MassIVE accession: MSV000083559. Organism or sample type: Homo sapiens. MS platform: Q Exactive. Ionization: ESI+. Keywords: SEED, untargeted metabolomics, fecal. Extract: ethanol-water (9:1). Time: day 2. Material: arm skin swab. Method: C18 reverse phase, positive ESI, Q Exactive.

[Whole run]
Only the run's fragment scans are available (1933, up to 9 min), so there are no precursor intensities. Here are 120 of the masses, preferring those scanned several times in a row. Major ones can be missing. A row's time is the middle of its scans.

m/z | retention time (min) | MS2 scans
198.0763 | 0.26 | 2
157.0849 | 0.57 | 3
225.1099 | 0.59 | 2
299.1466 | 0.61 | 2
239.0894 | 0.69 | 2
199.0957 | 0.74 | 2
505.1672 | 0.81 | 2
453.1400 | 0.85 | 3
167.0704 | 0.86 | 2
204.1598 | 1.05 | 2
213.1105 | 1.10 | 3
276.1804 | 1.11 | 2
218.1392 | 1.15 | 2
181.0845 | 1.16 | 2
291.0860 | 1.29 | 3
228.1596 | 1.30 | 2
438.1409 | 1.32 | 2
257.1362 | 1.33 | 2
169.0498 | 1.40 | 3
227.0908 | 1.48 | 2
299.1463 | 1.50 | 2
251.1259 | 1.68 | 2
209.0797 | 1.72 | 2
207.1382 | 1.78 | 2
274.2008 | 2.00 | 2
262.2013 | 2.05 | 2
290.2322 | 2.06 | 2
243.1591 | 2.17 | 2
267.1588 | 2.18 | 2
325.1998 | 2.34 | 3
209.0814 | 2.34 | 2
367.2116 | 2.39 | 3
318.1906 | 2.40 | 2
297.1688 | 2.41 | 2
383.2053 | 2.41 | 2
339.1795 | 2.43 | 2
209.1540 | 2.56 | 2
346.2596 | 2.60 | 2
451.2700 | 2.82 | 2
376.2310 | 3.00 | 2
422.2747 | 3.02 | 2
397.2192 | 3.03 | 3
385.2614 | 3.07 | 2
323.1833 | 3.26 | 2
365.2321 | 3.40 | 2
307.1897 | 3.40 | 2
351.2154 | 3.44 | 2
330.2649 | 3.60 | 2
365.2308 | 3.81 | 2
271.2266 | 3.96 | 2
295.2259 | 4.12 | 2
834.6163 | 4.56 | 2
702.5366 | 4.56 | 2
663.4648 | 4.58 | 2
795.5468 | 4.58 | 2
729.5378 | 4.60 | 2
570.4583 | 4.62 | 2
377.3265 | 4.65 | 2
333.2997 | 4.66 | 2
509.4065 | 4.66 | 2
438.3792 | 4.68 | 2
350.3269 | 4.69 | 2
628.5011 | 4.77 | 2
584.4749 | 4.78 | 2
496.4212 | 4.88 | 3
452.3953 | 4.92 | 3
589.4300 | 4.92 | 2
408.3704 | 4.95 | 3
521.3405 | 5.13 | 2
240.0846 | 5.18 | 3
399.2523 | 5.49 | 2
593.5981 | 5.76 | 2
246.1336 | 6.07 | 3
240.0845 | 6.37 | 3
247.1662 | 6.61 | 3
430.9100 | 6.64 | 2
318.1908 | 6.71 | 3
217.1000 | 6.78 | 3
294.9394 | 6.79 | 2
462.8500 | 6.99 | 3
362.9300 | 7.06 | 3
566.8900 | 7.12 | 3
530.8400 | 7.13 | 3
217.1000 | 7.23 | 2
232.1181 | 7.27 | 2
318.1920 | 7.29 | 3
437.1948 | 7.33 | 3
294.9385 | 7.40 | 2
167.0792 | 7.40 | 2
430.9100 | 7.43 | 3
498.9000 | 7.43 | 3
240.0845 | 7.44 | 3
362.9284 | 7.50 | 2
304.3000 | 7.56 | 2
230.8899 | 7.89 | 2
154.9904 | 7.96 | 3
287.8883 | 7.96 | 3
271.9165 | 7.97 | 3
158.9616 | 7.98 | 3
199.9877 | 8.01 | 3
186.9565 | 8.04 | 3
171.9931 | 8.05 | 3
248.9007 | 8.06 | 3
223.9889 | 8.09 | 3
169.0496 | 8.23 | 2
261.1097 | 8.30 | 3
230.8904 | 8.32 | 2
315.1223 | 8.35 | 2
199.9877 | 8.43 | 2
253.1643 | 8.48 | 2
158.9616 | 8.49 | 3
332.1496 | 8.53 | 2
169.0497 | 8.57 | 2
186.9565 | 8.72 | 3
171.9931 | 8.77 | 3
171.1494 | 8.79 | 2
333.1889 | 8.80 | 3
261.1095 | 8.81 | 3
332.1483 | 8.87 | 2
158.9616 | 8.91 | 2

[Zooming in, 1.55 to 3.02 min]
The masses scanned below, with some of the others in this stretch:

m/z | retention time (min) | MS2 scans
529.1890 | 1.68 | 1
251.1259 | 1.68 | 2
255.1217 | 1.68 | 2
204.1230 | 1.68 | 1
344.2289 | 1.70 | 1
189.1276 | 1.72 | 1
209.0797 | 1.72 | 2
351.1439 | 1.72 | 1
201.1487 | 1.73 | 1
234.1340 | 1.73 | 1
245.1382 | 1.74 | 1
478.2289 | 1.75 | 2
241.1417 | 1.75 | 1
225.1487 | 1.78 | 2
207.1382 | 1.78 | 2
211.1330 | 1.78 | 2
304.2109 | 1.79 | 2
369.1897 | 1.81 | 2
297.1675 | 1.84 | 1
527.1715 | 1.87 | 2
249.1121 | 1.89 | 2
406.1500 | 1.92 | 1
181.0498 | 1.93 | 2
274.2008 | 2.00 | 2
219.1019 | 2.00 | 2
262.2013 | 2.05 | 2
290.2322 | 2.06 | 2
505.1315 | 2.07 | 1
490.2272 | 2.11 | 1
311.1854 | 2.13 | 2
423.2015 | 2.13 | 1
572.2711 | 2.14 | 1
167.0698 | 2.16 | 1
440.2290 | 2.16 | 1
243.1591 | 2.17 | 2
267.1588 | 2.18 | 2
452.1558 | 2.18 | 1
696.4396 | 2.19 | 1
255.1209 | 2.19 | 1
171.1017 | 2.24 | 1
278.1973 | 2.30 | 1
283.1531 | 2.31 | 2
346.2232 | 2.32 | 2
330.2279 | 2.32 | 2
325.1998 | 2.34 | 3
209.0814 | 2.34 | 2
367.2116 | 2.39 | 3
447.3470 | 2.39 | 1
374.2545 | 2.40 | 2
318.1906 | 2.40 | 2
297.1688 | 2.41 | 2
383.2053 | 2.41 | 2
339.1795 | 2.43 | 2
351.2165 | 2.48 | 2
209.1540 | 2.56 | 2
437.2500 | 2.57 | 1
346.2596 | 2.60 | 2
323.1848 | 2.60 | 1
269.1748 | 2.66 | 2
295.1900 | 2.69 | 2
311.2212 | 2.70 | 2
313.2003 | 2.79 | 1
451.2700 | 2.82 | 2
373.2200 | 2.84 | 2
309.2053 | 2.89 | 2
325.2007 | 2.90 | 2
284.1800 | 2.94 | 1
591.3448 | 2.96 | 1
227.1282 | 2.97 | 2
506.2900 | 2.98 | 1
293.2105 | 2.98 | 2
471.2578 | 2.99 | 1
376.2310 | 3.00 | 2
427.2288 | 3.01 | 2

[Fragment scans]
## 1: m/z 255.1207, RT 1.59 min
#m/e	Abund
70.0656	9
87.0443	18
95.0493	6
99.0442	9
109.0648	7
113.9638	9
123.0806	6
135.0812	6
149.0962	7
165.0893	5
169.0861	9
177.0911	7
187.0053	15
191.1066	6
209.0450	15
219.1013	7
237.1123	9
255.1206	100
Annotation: Low-mass fragments fit 87.0443 C4H7O2+, 70.0656 C4H8N+. Formula: undetermined. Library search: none.

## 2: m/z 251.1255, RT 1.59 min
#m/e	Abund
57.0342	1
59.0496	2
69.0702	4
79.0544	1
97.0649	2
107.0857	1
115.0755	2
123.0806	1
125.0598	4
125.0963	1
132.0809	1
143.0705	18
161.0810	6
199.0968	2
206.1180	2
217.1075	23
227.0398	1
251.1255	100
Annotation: Tentative composition C12H20NaO4+. Estimated probability 0.59.

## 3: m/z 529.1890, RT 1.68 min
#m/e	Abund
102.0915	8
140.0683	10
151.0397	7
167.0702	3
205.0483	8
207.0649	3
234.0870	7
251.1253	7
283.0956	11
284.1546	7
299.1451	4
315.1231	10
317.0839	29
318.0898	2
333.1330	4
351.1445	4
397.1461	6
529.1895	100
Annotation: Likely formula C22H34O13 ([M+Na]+, ion C22H34NaO13+). Estimated probability 0.98.

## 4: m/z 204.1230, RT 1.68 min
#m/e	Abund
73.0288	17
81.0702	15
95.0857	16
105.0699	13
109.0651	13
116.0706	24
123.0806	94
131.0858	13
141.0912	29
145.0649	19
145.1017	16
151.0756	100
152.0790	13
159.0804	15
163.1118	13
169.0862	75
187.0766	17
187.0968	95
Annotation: Ion formula C9H18NO4+; adduct and structure open. Estimated probability 1.00.

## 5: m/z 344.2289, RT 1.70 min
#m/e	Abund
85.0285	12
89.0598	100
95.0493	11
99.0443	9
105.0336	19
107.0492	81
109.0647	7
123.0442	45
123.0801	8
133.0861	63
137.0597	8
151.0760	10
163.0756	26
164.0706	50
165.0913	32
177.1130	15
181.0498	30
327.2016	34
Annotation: Ion formula C14H34NO8+; adduct and structure open. Estimated probability 0.90.

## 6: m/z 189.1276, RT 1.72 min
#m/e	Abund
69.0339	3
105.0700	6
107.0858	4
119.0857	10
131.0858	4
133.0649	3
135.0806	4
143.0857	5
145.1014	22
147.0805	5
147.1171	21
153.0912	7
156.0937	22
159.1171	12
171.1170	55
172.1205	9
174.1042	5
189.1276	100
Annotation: Ion formula C13H17O+; adduct and structure open. Estimated probability 1.00.

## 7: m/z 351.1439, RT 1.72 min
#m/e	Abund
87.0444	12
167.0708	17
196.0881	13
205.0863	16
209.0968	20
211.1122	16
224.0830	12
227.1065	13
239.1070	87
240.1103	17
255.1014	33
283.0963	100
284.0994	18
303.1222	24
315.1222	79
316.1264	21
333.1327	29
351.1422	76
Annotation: Level 4: C18H22O7 | [M+H]+.

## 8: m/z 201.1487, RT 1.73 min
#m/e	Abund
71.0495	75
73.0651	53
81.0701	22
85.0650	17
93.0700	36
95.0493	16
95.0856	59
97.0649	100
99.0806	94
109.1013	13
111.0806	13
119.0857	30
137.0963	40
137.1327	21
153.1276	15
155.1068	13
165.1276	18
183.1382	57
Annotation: Likely formula C11H20O3 ([M+H]+, ion C11H21O3+). Estimated probability 0.87.

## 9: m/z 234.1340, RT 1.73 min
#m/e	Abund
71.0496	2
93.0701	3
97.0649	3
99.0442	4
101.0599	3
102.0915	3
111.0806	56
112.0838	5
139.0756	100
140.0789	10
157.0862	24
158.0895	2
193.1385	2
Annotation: Likely formula C10H16O5 ([M+NH4]+, ion C10H20NO5+). Estimated probability 0.98.

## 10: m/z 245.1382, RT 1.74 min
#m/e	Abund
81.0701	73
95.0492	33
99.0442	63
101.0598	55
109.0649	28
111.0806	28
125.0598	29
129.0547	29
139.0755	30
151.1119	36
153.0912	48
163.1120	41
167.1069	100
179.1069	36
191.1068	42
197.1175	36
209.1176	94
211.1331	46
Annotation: Ion formula C12H21O5+; adduct and structure open. Estimated probability 1.00.

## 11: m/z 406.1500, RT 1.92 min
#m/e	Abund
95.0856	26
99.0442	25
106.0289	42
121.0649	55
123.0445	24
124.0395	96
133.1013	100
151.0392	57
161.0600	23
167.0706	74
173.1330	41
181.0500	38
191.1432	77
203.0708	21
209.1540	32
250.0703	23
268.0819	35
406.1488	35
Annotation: Neutral losses: C8H13NO5 to 203.0708. Tentative composition C20H24NO8+. Estimated probability 0.81.

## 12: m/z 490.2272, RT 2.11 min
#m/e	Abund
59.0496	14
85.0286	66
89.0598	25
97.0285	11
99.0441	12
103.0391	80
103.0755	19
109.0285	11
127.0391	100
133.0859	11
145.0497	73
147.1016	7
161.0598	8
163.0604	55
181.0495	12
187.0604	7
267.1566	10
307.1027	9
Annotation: [M+NH4]+ of C22H32O11; a weak lead is CC(CCc1ccc(O)cc1)OC1OC(COC(=O)CC(C)(O)CC(=O)O)C(O)C(O)C1O or something close to it. Estimated probability 0.50.
Candidates for C22H32O11 [M+NH4]+, with the chance of each: CC(CCc1ccc(O)cc1)OC1OC(COC(=O)CC(C)(O)CC(=O)O)C(O)C(O)C1O (24%); none of these (76%)

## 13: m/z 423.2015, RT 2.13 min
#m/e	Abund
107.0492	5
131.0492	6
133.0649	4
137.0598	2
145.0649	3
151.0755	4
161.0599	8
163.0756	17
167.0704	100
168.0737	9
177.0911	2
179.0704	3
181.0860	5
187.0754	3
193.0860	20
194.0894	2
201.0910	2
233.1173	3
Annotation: [M+H]+ of C22H30O8; best candidate, uncertain: 5,5'-Dimethoxysecoisolariciresinol, COc1cc(CC(CO)C(CO)Cc2cc(OC)c(O)c(OC)c2)cc(OC)c1O. Estimated probability 0.56.
Candidates for C22H30O8 [M+H]+, with the chance of each: 5,5'-Dimethoxysecoisolariciresinol, COc1cc(CC(CO)C(CO)Cc2cc(OC)c(O)c(OC)c2)cc(OC)c1O (56%); COc1cc(CC(O)C(O)CC(O)CCc2cc(OC)c(O)c(OC)c2)ccc1O (4%); none of these (40%)

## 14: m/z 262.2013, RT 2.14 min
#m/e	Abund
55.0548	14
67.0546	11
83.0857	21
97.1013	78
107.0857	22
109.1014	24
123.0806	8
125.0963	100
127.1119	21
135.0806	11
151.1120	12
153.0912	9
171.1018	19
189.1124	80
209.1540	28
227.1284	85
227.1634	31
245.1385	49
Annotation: Neutral losses: H2O + NH3 to 227.1634. Tentative composition C13H28NO4+. Estimated probability 0.55.

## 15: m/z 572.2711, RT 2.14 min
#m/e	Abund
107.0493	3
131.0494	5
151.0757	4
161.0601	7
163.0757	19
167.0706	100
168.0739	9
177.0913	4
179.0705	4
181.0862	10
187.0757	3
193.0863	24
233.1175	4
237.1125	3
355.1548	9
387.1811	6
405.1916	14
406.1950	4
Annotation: [M+NH4]+ of C27H38O12; a weak lead is Ssioriside, COc1cc(CC(CO)C(COC2OCC(O)C(O)C2O)Cc2cc(OC)c(O)c(OC)c2)cc(OC)c1O or something close to it. Estimated probability 0.69.

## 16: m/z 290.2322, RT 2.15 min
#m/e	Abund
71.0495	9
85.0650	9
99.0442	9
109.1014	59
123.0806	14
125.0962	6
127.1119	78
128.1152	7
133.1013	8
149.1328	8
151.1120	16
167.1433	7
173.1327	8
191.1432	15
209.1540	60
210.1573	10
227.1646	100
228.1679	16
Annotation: Likely formula C15H28O4 ([M+NH4]+, ion C15H32NO4+). Estimated probability 0.85.

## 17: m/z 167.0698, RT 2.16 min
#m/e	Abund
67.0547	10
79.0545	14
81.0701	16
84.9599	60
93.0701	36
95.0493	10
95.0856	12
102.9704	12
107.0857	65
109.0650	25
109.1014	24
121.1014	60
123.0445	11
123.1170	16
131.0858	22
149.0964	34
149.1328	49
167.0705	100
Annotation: Neutral losses: C2H2O3 to 93.0701, C3H2O3 to 81.0701. Low-mass fragments fit 109.0650 C7H9O+, 107.0857 C8H11+, 93.0701 C7H9+, 81.0701 C6H9+, 79.0545 C6H7+. Formula: undetermined. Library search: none.

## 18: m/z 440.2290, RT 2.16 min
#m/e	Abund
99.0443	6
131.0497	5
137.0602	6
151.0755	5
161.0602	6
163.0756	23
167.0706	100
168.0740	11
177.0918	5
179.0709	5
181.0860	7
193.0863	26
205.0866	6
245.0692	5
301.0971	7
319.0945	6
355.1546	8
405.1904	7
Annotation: Elutes with scan 13, and the two masses fit one molecule, C22H30O8, as [M+H]+ there and [M+NH4]+ here. [M+NH4]+ of C22H30O8; best candidate, uncertain: 5,5'-Dimethoxysecoisolariciresinol, COc1cc(CC(CO)C(CO)Cc2cc(OC)c(O)c(OC)c2)cc(OC)c1O. Estimated probability 0.51. Class: Dibenzylbutane lignans.
Candidates for C22H30O8 [M+NH4]+, with the chance of each: 5,5'-Dimethoxysecoisolariciresinol, COc1cc(CC(CO)C(CO)Cc2cc(OC)c(O)c(OC)c2)cc(OC)c1O (51%); none of these (49%)

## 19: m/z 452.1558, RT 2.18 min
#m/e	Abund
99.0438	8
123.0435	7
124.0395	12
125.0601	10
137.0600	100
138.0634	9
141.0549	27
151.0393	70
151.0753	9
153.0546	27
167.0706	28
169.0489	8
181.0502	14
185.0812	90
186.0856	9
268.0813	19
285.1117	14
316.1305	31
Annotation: Tentative composition C21H26NO10+. Estimated probability 0.66.

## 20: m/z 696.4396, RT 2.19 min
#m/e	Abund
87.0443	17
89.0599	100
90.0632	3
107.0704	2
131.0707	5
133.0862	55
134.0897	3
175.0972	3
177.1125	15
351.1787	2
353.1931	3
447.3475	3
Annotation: Likely HO-PEG15-OH, OCCOCCOCCOCCOCCOCCOCCOCCOCCOCCOCCOCCOCCOCCOCCO (C30H62O16, [M+NH4]+). Estimated probability 0.89.
Candidates for C30H62O16 [M+NH4]+, with the chance of each: HO-PEG15-OH, OCCOCCOCCOCCOCCOCCOCCOCCOCCOCCOCCOCCOCCOCCOCCO (89%); none of these (11%)

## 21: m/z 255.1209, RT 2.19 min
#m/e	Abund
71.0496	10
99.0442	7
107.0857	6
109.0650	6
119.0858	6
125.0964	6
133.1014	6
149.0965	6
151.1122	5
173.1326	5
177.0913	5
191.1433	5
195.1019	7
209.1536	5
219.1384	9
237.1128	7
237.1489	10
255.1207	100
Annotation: Likely formula C11H20O5 ([M+Na]+, ion C11H20NaO5+). Another ion of the same compound would help confirm this. Estimated probability 0.91.

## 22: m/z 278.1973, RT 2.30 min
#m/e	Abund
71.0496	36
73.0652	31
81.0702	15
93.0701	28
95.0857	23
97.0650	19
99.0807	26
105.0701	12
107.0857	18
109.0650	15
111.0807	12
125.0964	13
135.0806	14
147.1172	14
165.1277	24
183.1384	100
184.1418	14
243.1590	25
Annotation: Likely formula C13H24O5 ([M+NH4]+, ion C13H28NO5+). Estimated probability 0.96.

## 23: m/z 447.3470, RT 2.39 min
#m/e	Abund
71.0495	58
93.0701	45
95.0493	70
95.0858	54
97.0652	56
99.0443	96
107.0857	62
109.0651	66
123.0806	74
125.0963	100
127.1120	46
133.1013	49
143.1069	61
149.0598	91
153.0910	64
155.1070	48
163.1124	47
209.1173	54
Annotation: Level 4: C28H47O4+.

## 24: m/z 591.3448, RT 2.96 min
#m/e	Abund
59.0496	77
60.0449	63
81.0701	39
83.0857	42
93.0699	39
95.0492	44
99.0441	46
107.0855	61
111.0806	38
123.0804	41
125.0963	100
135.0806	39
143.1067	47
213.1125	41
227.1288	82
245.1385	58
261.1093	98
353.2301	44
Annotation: Low-mass fragments fit 107.0855 C8H11+, 83.0857 C6H11+, 81.0701 C6H9+, 60.0449 C2H6NO+, 59.0496 C3H7O+. Formula: undetermined. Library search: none.

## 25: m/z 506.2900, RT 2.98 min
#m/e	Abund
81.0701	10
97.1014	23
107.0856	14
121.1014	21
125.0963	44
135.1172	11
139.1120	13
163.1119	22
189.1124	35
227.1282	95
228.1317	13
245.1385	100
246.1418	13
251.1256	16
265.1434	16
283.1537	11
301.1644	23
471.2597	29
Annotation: Low-mass fragments fit 139.1120 C9H15O+, 135.1172 C10H15+, 121.1014 C9H13+, 107.0856 C8H11+, 97.1014 C7H13+. Formula: undetermined. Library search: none.

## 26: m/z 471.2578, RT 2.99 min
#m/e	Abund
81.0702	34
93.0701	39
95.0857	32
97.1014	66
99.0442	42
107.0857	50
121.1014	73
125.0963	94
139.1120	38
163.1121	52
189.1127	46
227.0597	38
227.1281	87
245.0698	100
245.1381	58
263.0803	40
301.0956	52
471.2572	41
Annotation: Tentative composition C24H39O9+. Estimated probability 0.88.

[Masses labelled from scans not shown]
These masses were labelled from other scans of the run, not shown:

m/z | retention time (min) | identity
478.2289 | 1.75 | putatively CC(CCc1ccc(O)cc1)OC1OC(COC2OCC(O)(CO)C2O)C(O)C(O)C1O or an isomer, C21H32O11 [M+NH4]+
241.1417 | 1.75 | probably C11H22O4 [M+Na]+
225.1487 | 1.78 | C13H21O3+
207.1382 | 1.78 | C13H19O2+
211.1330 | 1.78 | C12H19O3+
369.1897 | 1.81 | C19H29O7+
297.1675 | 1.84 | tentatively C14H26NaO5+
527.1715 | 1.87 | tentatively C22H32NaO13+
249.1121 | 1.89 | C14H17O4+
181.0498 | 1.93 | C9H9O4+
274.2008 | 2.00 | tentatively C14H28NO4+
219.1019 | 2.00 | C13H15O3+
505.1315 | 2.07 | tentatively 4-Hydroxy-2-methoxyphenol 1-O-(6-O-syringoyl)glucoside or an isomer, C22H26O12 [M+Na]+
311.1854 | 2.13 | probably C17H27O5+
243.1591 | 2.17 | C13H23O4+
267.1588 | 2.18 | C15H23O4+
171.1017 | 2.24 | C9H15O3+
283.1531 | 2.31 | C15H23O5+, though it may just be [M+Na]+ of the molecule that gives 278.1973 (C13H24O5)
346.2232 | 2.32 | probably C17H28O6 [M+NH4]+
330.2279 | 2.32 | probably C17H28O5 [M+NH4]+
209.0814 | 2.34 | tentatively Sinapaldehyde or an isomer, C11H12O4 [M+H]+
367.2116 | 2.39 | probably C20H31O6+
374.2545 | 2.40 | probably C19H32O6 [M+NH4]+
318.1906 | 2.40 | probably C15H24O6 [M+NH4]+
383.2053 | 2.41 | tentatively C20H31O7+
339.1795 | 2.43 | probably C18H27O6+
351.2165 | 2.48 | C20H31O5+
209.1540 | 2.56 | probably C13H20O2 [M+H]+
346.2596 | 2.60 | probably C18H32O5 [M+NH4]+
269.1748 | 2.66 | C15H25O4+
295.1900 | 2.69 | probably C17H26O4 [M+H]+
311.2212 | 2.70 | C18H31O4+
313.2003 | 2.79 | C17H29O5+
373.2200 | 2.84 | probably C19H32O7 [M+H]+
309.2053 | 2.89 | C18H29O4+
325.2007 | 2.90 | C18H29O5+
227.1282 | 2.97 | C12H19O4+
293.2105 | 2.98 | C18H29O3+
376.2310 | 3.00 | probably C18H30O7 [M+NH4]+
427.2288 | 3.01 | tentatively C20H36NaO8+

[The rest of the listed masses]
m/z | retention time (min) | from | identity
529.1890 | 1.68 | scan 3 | probably C22H34O13 [M+Na]+
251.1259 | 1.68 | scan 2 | tentatively C12H20NaO4+
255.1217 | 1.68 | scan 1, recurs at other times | not assigned (perhaps background, or a peak's tail)
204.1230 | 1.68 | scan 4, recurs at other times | C9H18NO4+ (perhaps background, or a peak's tail)
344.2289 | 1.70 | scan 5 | C14H34NO8+
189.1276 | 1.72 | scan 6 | C13H17O+
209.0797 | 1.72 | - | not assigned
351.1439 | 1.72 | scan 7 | probably C18H22O7 [M+H]+
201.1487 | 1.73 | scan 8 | probably C11H20O3 [M+H]+
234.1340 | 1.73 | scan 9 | probably C10H16O5 [M+NH4]+
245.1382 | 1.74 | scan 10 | C12H21O5+
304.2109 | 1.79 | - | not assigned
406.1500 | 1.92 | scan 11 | tentatively C20H24NO8+
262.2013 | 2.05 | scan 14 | tentatively C13H28NO4+
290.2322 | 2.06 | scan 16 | probably C15H28O4 [M+NH4]+
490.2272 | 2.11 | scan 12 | tentatively CC(CCc1ccc(O)cc1)OC1OC(COC(=O)CC(C)(O)CC(=O)O)C(O)C(O)C1O or an isomer, C22H32O11 [M+NH4]+
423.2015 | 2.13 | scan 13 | tentatively 5,5'-Dimethoxysecoisolariciresinol, C22H30O8 [M+H]+
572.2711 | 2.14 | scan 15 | tentatively Ssioriside or an isomer, C27H38O12 [M+NH4]+
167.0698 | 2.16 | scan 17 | not assigned
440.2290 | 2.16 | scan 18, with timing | probably [M+NH4]+ of the molecule that gives 423.2015 (tentatively 5,5'-Dimethoxysecoisolariciresinol)
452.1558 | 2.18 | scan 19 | tentatively C21H26NO10+
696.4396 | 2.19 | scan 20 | likely HO-PEG15-OH, C30H62O16 [M+NH4]+, usually a lab contaminant
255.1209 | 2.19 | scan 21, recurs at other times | probably C11H20O5 [M+Na]+ (perhaps background, or a peak's tail)
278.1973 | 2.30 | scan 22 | probably C13H24O5 [M+NH4]+
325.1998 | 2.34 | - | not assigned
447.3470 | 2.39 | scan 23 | C28H47O4+
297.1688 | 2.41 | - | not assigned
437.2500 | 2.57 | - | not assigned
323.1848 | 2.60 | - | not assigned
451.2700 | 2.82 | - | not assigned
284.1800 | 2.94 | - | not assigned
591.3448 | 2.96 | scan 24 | not assigned
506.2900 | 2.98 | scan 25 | not assigned
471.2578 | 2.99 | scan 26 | tentatively C24H39O9+

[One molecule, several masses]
- At 2.13 min, 2 masses probably come from one molecule, tentatively 5,5'-Dimethoxysecoisolariciresinol (C22H30O8): 423.2015 [M+H]+ and 440.2290 [M+NH4]+.